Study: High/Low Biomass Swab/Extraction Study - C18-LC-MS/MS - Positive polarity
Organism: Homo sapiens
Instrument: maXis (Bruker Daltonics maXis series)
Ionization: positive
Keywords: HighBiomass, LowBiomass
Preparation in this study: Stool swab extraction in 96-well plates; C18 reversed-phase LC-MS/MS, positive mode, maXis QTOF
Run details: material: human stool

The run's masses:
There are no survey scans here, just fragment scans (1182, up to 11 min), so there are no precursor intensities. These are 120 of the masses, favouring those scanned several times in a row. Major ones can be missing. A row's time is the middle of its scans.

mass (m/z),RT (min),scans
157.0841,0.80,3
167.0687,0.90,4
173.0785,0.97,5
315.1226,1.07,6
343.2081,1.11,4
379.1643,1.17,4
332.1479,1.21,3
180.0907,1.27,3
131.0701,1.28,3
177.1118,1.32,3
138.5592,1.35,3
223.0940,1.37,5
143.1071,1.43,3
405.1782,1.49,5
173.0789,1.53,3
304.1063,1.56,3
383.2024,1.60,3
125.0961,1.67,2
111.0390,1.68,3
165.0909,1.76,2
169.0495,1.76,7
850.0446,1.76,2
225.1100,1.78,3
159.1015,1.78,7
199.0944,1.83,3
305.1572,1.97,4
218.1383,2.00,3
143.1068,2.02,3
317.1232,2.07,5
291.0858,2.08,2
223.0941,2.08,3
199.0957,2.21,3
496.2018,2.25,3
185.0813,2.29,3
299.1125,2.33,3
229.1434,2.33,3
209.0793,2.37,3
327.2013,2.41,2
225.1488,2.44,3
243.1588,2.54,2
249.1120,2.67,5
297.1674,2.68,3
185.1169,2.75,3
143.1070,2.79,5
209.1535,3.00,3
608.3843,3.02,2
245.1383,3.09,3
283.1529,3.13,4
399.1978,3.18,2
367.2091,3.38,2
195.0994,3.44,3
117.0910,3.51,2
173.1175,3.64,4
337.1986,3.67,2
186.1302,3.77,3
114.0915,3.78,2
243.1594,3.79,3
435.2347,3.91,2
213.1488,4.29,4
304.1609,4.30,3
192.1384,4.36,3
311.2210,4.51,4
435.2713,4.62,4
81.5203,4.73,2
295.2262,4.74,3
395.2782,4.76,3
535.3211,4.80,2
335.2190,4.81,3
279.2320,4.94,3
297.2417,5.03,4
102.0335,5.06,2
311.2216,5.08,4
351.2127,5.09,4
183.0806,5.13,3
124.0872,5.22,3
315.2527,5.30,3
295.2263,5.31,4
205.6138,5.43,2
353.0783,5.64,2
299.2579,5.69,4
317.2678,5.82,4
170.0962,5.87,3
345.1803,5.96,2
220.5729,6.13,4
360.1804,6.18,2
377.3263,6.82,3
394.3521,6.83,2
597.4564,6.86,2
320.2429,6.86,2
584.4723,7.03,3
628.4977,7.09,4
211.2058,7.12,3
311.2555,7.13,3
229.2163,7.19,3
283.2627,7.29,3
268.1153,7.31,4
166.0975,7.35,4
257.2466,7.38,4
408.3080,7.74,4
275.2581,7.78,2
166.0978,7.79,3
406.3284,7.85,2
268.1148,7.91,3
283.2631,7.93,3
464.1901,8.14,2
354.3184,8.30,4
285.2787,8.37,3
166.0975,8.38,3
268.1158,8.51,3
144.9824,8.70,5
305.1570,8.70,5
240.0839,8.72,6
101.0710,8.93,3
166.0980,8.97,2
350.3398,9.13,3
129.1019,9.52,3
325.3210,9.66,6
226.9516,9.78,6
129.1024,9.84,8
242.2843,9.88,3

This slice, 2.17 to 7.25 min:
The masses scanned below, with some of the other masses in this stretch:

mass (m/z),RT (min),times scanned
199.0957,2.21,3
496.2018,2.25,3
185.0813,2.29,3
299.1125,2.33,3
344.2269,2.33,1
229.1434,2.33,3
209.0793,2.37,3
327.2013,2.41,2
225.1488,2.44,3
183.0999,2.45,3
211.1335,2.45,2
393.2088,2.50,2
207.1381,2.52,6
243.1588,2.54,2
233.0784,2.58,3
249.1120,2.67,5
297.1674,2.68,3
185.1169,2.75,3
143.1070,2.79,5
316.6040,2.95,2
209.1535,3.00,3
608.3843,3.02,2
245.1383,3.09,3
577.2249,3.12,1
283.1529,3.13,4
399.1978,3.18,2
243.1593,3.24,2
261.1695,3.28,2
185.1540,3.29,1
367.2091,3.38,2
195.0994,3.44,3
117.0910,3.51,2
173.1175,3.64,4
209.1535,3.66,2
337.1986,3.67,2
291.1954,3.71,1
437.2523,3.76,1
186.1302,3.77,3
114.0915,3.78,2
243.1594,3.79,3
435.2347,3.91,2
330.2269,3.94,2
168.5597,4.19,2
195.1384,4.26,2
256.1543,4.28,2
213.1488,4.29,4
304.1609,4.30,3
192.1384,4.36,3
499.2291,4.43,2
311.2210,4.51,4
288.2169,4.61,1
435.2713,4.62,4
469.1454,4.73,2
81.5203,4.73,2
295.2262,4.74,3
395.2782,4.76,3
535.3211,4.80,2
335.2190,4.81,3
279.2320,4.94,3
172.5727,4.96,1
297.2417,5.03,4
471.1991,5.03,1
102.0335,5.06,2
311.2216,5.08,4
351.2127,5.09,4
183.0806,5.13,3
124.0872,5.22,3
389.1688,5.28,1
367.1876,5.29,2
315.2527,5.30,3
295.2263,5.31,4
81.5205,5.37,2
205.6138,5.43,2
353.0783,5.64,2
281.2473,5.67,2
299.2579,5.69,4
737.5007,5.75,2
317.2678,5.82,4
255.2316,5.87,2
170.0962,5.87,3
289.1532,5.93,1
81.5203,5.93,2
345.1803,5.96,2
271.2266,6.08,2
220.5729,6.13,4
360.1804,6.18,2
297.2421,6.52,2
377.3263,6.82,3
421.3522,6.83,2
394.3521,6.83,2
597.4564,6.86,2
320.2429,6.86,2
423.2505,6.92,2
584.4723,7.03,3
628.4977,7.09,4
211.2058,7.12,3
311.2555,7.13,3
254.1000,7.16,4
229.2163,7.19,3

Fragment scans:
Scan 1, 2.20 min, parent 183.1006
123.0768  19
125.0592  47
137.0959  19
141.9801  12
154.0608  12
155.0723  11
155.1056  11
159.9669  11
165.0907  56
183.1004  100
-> The ion is C10H15O3+. A better scan would help confirm this.

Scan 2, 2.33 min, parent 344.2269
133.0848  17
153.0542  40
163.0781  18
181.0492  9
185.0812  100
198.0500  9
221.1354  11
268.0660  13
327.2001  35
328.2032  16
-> [M+NH4]+ of C14H30O8, probably heptaethylene glycol, OCCOCCOCCOCCOCCOCCOCCO. A better scan would help confirm this. (p = 0.78).
Structure candidates for C14H30O8 [M+NH4]+, most likely first:
- heptaethylene glycol, OCCOCCOCCOCCOCCOCCOCCO 0.78
- none of these 0.22
Assigned peaks:
- 133.0848 = C6H13O3+
- 153.0542 = C8H9O3+
- 185.0812 = C9H13O4+
- 327.2001 = C14H31O8+ (loss of NH3)

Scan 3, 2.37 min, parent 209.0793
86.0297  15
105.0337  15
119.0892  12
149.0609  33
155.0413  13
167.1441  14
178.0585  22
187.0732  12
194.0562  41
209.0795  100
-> Ion formula probably C9H14NaO4+. A better scan would help confirm this.

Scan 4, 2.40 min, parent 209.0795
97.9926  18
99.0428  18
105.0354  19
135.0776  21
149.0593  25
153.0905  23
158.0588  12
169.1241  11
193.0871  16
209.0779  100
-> Ion formula probably C9H14NaO4+. A better scan would help confirm this.

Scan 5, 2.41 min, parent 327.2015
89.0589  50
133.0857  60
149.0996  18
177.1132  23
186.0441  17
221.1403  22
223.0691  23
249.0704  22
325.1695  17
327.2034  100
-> Comes out with scan 2, and the two masses fit one molecule, C14H30O8, as [M+NH4]+ there and [M+H]+ here. [M+H]+ of C14H30O8; best candidate, uncertain: heptaethylene glycol, OCCOCCOCCOCCOCCOCCOCCO. Some main peaks are unassigned, so the spectrum may be mixed.

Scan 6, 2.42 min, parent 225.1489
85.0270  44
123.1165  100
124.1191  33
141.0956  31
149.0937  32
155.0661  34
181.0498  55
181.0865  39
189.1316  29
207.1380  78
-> The ion is C13H21O3+. Some main peaks are unassigned, so the spectrum may be mixed.

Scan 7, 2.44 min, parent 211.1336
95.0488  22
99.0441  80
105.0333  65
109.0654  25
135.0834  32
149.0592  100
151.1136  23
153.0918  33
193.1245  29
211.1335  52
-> The ion is C12H19O3+.

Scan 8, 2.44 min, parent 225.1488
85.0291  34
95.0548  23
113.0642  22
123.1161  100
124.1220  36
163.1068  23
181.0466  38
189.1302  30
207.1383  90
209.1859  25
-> The ion is C13H21O3+. Some main peaks are unassigned, so the spectrum may be mixed.

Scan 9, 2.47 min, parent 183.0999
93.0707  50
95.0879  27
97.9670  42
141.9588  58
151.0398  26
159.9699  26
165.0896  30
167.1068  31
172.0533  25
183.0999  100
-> Neutral losses: H2O to 165.0896.

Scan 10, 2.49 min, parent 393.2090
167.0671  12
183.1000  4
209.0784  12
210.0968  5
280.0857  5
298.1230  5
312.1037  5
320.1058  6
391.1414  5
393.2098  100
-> Ion formula probably C16H34NaO9+. Another ion of the same compound would help confirm this.

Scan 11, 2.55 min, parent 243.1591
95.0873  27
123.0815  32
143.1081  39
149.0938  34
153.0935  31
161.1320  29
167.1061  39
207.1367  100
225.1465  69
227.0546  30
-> Ion formula probably C13H23O4+.

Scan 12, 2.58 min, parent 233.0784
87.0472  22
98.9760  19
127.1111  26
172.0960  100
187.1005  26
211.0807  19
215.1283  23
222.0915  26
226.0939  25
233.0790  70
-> Ion formula probably C11H14NaO4+. Another ion of the same compound would help confirm this. Some main peaks are unassigned, so the spectrum may be mixed.

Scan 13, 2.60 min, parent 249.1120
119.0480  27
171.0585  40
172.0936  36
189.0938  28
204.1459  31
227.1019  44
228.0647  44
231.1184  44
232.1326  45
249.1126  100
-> Ion formula probably C14H17O4+. A better scan would help confirm this. Some main peaks are unassigned, so the spectrum may be mixed.

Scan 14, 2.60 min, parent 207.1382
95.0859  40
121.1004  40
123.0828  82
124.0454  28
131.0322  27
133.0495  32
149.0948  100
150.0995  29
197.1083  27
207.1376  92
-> The ion is C13H19O2+. Some main peaks are unassigned, so the spectrum may be mixed.

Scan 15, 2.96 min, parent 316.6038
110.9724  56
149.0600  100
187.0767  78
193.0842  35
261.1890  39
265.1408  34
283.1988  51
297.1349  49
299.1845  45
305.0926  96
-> No annotation.

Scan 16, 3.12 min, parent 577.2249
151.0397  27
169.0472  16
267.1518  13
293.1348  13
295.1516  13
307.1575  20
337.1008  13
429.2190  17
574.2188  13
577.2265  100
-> Ion formula probably C27H38NaO12+. Another ion of the same compound would help confirm this.

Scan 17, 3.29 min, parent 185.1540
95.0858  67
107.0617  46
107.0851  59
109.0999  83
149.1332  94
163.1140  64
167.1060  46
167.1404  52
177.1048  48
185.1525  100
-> The ion is C11H21O2+. Some main peaks are unassigned, so the spectrum may be mixed.

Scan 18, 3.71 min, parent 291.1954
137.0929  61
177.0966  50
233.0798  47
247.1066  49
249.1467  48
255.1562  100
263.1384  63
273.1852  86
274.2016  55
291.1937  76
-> Ion formula probably C18H27O3+. Some main peaks are unassigned, so the spectrum may be mixed.

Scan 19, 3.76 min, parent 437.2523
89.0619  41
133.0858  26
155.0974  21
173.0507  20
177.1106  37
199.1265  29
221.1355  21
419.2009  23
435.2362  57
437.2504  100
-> Ion formula probably C22H38NaO7+. The call may need more than this one scan.

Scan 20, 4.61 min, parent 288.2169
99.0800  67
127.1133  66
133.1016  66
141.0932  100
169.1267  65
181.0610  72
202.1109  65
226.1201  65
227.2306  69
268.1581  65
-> Ion formula probably C15H30NO4+. Some main peaks are unassigned, so the spectrum may be mixed.

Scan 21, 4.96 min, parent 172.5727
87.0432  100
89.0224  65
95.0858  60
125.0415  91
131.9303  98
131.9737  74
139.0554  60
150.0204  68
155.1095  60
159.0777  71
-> Unassigned.

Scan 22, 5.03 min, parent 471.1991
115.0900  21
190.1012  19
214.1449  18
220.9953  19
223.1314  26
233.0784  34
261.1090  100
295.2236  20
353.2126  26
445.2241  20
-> Not annotated.

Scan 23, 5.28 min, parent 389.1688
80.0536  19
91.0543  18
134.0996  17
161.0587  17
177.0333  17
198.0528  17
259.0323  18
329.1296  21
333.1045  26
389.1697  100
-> Ion formula probably C16H31NaO7P+. Another ion of the same compound would help confirm this.

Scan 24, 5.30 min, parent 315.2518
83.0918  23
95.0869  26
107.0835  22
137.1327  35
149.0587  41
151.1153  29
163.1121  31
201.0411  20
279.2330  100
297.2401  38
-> The ion is C18H35O4+. A better scan would help confirm this. Some main peaks are unassigned, so the spectrum may be mixed.

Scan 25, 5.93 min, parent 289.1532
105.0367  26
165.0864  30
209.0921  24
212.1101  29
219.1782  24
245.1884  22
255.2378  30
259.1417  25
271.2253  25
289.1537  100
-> Ion formula probably C12H27NaO4P+. Another ion of the same compound would help confirm this. Some main peaks are unassigned, so the spectrum may be mixed.

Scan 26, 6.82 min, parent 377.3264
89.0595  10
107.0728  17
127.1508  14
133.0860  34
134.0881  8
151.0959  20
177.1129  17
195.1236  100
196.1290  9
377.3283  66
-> Ion C21H45O5+, likely [M+H]+ of C21H44O5; structure open. (p = 0.89).
Structure candidates for C21H44O5 [M+H]+, most likely first:
- 2-[2-[2-(2-tridecoxyethoxy)ethoxy]ethoxy]ethanol, CCCCCCCCCCCCCOCCOCCOCCOCCO 0.36
- 2-[2-[2-(2-tridecan-5-yloxyethoxy)ethoxy]ethoxy]ethanol, CCCCCCCCC(CCCC)OCCOCCOCCOCCO 0.08
- 2-[2-[2-(2-tridecan-6-yloxyethoxy)ethoxy]ethoxy]ethanol, CCCCCCCC(CCCCC)OCCOCCOCCOCCO 0.07
- 2-[2-[2-(2-tridecan-7-yloxyethoxy)ethoxy]ethoxy]ethanol, CCCCCCC(CCCCCC)OCCOCCOCCOCCO 0.07
- 1-[2-[2-[2-(2-hexoxyethoxy)ethoxy]ethoxy]ethoxy]heptane, CCCCCCCOCCOCCOCCOCCOCCCCCC 0.06
- none of these 0.36
Assigned peaks:
- 151.0959 = C6H15O4+
- 195.1236 = C8H19O5+
- 377.3283 = precursor

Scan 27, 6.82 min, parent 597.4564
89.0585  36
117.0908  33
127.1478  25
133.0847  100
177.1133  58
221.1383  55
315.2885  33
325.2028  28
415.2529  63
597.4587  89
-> Ion formula probably C31H65O10+. (p = 0.57). Class: Organooxygen compounds.
Structure candidates for C31H64O10 [M+H]+, most likely first:
- CCCCCCCCCCCCCOCCOCCOCCOCCOCCOCCOCCOCCOCCO 0.20
- none of these 0.80
Assigned peaks:
- 89.0585 = C4H9O2+
- 117.0908 = C6H13O2+
- 127.1478 = C9H19+
- 133.0847 = C6H13O3+
- 177.1133 = C8H17O4+
- 221.1383 = C10H21O5+
- 315.2885 = C19H39O3+
- 325.2028 = C18H29O5+
- 415.2529 = C18H39O10+
- 597.4587 = precursor

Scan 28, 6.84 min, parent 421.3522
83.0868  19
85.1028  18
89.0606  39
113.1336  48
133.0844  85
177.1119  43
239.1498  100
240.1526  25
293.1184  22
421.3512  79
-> Ion C23H49O6+, likely [M+H]+ of C23H48O6; structure open. Some main peaks are unassigned, so the spectrum may be mixed.

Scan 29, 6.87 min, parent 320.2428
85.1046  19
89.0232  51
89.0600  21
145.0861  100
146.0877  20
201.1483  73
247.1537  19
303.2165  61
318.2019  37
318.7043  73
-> The ion is C16H34NO5+. A better scan would help confirm this.

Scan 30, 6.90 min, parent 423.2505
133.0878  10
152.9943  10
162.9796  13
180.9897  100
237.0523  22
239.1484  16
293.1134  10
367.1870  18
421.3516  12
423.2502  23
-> [M+H]+ of C20H39O7P, probably dibutyl 2-dibutoxyphosphorylbutanedioate, CCCCOC(=O)CC(C(=O)OCCCC)P(=O)(OCCCC)OCCCC. (p = 0.74).
Structure candidates for C20H39O7P [M+H]+, most likely first:
- dibutyl 2-dibutoxyphosphorylbutanedioate, CCCCOC(=O)CC(C(=O)OCCCC)P(=O)(OCCCC)OCCCC 0.74
- none of these 0.26
Assigned peaks:
- 152.9943 = C3H6O5P+
- 162.9796 = C4H4O5P+
- 180.9897 = C4H6O6P+
- 237.0523 = C8H14O6P+
- 293.1134 = C12H22O6P+
- 367.1870 = C16H32O7P+ (loss of C4H8)
- 423.2502 = precursor

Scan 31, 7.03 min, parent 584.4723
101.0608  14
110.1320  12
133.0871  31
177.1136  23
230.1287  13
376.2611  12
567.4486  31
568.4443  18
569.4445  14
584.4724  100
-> Ion formula probably C30H66NO9+.

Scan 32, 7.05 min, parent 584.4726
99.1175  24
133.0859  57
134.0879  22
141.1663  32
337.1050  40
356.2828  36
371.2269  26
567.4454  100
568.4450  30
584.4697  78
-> Ion formula probably C30H66NO9+.

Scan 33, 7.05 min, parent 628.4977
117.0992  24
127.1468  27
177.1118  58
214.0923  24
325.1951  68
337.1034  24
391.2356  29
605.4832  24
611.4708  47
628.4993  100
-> Ion formula probably C32H70NO10+. A better scan would help confirm this.

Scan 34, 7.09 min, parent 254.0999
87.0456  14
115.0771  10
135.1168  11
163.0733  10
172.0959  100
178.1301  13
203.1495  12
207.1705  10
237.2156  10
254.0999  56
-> Ion formula probably C10H17NNaO5+. A better scan would help confirm this. (p = 0.76).
Structure candidates for C10H17NO5 [M+Na]+, most likely first:
- 2-[acetyl(2-acetyloxyethyl)amino]ethyl acetate, CC(=O)OCCN(CCOC(C)=O)C(C)=O 0.30
- (2-acetamido-3-acetyloxybutyl) acetate, CC(=O)NC(COC(C)=O)C(C)OC(C)=O 0.03
- none of these 0.67
Assigned peaks:
- 87.0456 = C4H7O2+
- 163.0733 = C8H12NaO2+ (loss of C2H5NO3)
- 254.0999 = precursor

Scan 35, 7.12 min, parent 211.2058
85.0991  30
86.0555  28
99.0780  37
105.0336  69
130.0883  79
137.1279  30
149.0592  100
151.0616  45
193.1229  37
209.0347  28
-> The ion is C14H27O+. A better scan would help confirm this. Some main peaks are unassigned, so the spectrum may be mixed.

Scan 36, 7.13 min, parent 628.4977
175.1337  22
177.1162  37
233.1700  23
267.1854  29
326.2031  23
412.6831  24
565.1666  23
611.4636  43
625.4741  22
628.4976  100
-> Ion formula probably C32H70NO10+. A better scan would help confirm this.

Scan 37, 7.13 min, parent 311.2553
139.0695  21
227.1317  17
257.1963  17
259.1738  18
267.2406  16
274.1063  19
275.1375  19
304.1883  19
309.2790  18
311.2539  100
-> Ion formula probably C17H36NaO3+. Another ion of the same compound would help confirm this. Some main peaks are unassigned, so the spectrum may be mixed.

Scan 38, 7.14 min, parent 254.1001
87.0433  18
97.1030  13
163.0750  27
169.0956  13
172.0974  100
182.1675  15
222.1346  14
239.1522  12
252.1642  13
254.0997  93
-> Ion formula probably C10H17NNaO5+. A better scan would help confirm this. (p = 0.66).
Structure candidates for C10H17NO5 [M+Na]+, most likely first:
- 2-[acetyl(2-acetyloxyethyl)amino]ethyl acetate, CC(=O)OCCN(CCOC(C)=O)C(C)=O 0.26
- none of these 0.74
Assigned peaks:
- 87.0433 = C4H7O2+
- 163.0750 = C10H11O2+
- 172.0974 = C8H14NO3+ (loss of C2H3NaO2)
- 254.0997 = precursor

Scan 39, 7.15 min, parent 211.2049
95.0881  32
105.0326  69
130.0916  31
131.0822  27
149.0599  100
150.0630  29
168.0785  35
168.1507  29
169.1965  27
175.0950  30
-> The ion is C14H27O+. A better scan would help confirm this. Some main peaks are unassigned, so the spectrum may be mixed.

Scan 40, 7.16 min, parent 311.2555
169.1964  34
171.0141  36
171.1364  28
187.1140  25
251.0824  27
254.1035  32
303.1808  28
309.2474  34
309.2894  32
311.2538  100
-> Ion formula probably C17H36NaO3+. Another ion of the same compound would help confirm this. Some main peaks are unassigned, so the spectrum may be mixed.

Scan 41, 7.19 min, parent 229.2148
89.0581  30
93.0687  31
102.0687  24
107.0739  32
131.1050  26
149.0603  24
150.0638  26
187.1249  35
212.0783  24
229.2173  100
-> Ion formula probably C14H29O2+. A better scan would help confirm this.

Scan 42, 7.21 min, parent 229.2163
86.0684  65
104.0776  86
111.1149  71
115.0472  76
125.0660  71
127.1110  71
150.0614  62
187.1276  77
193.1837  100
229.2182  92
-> Ion formula probably C14H29O2+. A better scan would help confirm this. Some main peaks are unassigned, so the spectrum may be mixed.

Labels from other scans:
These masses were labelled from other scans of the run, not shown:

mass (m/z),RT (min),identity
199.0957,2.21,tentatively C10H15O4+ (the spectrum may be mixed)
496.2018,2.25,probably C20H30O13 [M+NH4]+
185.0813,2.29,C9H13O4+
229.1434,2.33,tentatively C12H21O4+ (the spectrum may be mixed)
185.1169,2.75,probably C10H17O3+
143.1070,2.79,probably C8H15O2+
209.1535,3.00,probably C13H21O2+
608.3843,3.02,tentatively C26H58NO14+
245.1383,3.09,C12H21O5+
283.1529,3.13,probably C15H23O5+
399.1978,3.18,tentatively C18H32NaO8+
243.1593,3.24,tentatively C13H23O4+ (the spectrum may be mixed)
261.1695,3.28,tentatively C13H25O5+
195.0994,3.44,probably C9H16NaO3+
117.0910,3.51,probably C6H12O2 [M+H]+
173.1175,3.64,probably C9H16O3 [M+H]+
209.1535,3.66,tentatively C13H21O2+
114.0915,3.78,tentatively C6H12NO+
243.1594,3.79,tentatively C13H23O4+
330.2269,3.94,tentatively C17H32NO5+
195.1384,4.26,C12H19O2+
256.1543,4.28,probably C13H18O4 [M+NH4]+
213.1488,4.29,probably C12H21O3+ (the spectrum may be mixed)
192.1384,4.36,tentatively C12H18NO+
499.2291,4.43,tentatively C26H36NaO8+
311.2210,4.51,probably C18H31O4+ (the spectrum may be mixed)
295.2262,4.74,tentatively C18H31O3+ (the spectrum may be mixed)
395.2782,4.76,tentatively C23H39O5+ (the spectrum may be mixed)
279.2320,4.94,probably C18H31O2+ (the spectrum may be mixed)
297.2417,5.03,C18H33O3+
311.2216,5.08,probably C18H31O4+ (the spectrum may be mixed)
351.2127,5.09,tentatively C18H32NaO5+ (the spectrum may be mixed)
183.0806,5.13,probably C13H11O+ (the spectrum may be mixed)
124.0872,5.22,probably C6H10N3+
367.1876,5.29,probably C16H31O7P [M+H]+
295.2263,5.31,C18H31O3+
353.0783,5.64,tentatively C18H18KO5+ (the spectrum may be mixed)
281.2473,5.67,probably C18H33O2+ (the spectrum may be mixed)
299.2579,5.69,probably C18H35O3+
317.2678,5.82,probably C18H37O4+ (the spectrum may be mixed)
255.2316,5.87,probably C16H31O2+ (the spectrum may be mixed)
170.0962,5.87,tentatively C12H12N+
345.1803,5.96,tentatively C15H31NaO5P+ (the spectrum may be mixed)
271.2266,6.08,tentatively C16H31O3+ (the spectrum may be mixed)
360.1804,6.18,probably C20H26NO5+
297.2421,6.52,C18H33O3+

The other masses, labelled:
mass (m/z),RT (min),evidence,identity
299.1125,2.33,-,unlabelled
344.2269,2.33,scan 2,"likely heptaethylene glycol, C14H30O8 [M+NH4]+, usually a lab contaminant"
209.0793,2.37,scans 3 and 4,tentatively C9H14NaO4+
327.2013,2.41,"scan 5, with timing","probably [M+H]+ of the molecule that gives 344.2269 (likely heptaethylene glycol), usually a lab contaminant"
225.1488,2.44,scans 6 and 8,probably C13H21O3+ (the spectrum may be mixed)
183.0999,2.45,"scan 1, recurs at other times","probably C10H15O3+ (perhaps background, or a peak's tail)"
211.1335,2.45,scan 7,probably C12H19O3+
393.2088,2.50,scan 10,tentatively C16H34NaO9+
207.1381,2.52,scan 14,probably C13H19O2+ (the spectrum may be mixed)
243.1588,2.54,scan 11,tentatively C13H23O4+
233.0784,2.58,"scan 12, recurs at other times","tentatively C11H14NaO4+ (the spectrum may be mixed) (perhaps background, or a peak's tail)"
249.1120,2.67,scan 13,tentatively C14H17O4+ (the spectrum may be mixed)
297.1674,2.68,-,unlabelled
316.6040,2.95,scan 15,unlabelled
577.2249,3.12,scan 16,tentatively C27H38NaO12+
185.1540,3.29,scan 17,probably C11H21O2+ (the spectrum may be mixed)
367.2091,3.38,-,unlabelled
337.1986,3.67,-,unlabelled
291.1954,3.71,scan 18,tentatively C18H27O3+ (the spectrum may be mixed)
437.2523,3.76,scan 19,tentatively C22H38NaO7+
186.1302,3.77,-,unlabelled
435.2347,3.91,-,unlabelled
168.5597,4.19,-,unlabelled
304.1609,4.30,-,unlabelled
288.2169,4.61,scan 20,tentatively C15H30NO4+ (the spectrum may be mixed)
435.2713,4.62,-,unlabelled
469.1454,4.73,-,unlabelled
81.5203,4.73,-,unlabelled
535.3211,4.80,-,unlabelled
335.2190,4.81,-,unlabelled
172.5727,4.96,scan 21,unlabelled
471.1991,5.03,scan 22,unlabelled
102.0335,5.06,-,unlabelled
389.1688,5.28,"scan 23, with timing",probably [M+Na]+ of the molecule that gives 367.1876 (C16H31O7P)
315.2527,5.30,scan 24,probably C18H35O4+ (the spectrum may be mixed)
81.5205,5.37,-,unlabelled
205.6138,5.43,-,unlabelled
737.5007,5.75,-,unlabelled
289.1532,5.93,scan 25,tentatively C12H27NaO4P+ (the spectrum may be mixed)
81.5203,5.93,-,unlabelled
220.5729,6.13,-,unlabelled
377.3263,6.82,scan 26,probably C21H44O5 [M+H]+
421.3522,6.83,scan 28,probably C23H48O6 [M+H]+ (the spectrum may be mixed)
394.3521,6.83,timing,probably [M+NH4]+ of the molecule that gives 377.3263 (C21H44O5)
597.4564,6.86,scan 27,tentatively C31H65O10+
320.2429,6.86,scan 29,probably C16H34NO5+
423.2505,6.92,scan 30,"likely dibutyl 2-dibutoxyphosphorylbutanedioate, C20H39O7P [M+H]+, usually a lab contaminant"
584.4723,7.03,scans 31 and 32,"tentatively C30H66NO9+, in a PEG-type series, so probably a contaminant"
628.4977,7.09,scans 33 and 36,"tentatively C32H70NO10+, in a PEG-type series, so probably a contaminant"
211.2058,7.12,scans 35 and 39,probably C14H27O+ (the spectrum may be mixed)
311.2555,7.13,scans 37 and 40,tentatively C17H36NaO3+ (the spectrum may be mixed)
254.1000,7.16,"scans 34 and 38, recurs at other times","tentatively C10H17NNaO5+ (perhaps background, or a peak's tail)"
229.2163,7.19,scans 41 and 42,tentatively C14H29O2+

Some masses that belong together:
- At 2.33 min, 2 masses probably come from one molecule, likely heptaethylene glycol (C14H30O8), usually a lab contaminant: 344.2269 [M+NH4]+ and 327.2013 [M+H]+.
- At 5.29 min, 2 masses probably come from one molecule, C16H31O7P: 367.1876 [M+H]+ and 389.1688 [M+Na]+.
- At 6.82 min, 2 masses probably come from one molecule, C21H44O5: 377.3263 [M+H]+ and 394.3521 [M+NH4]+.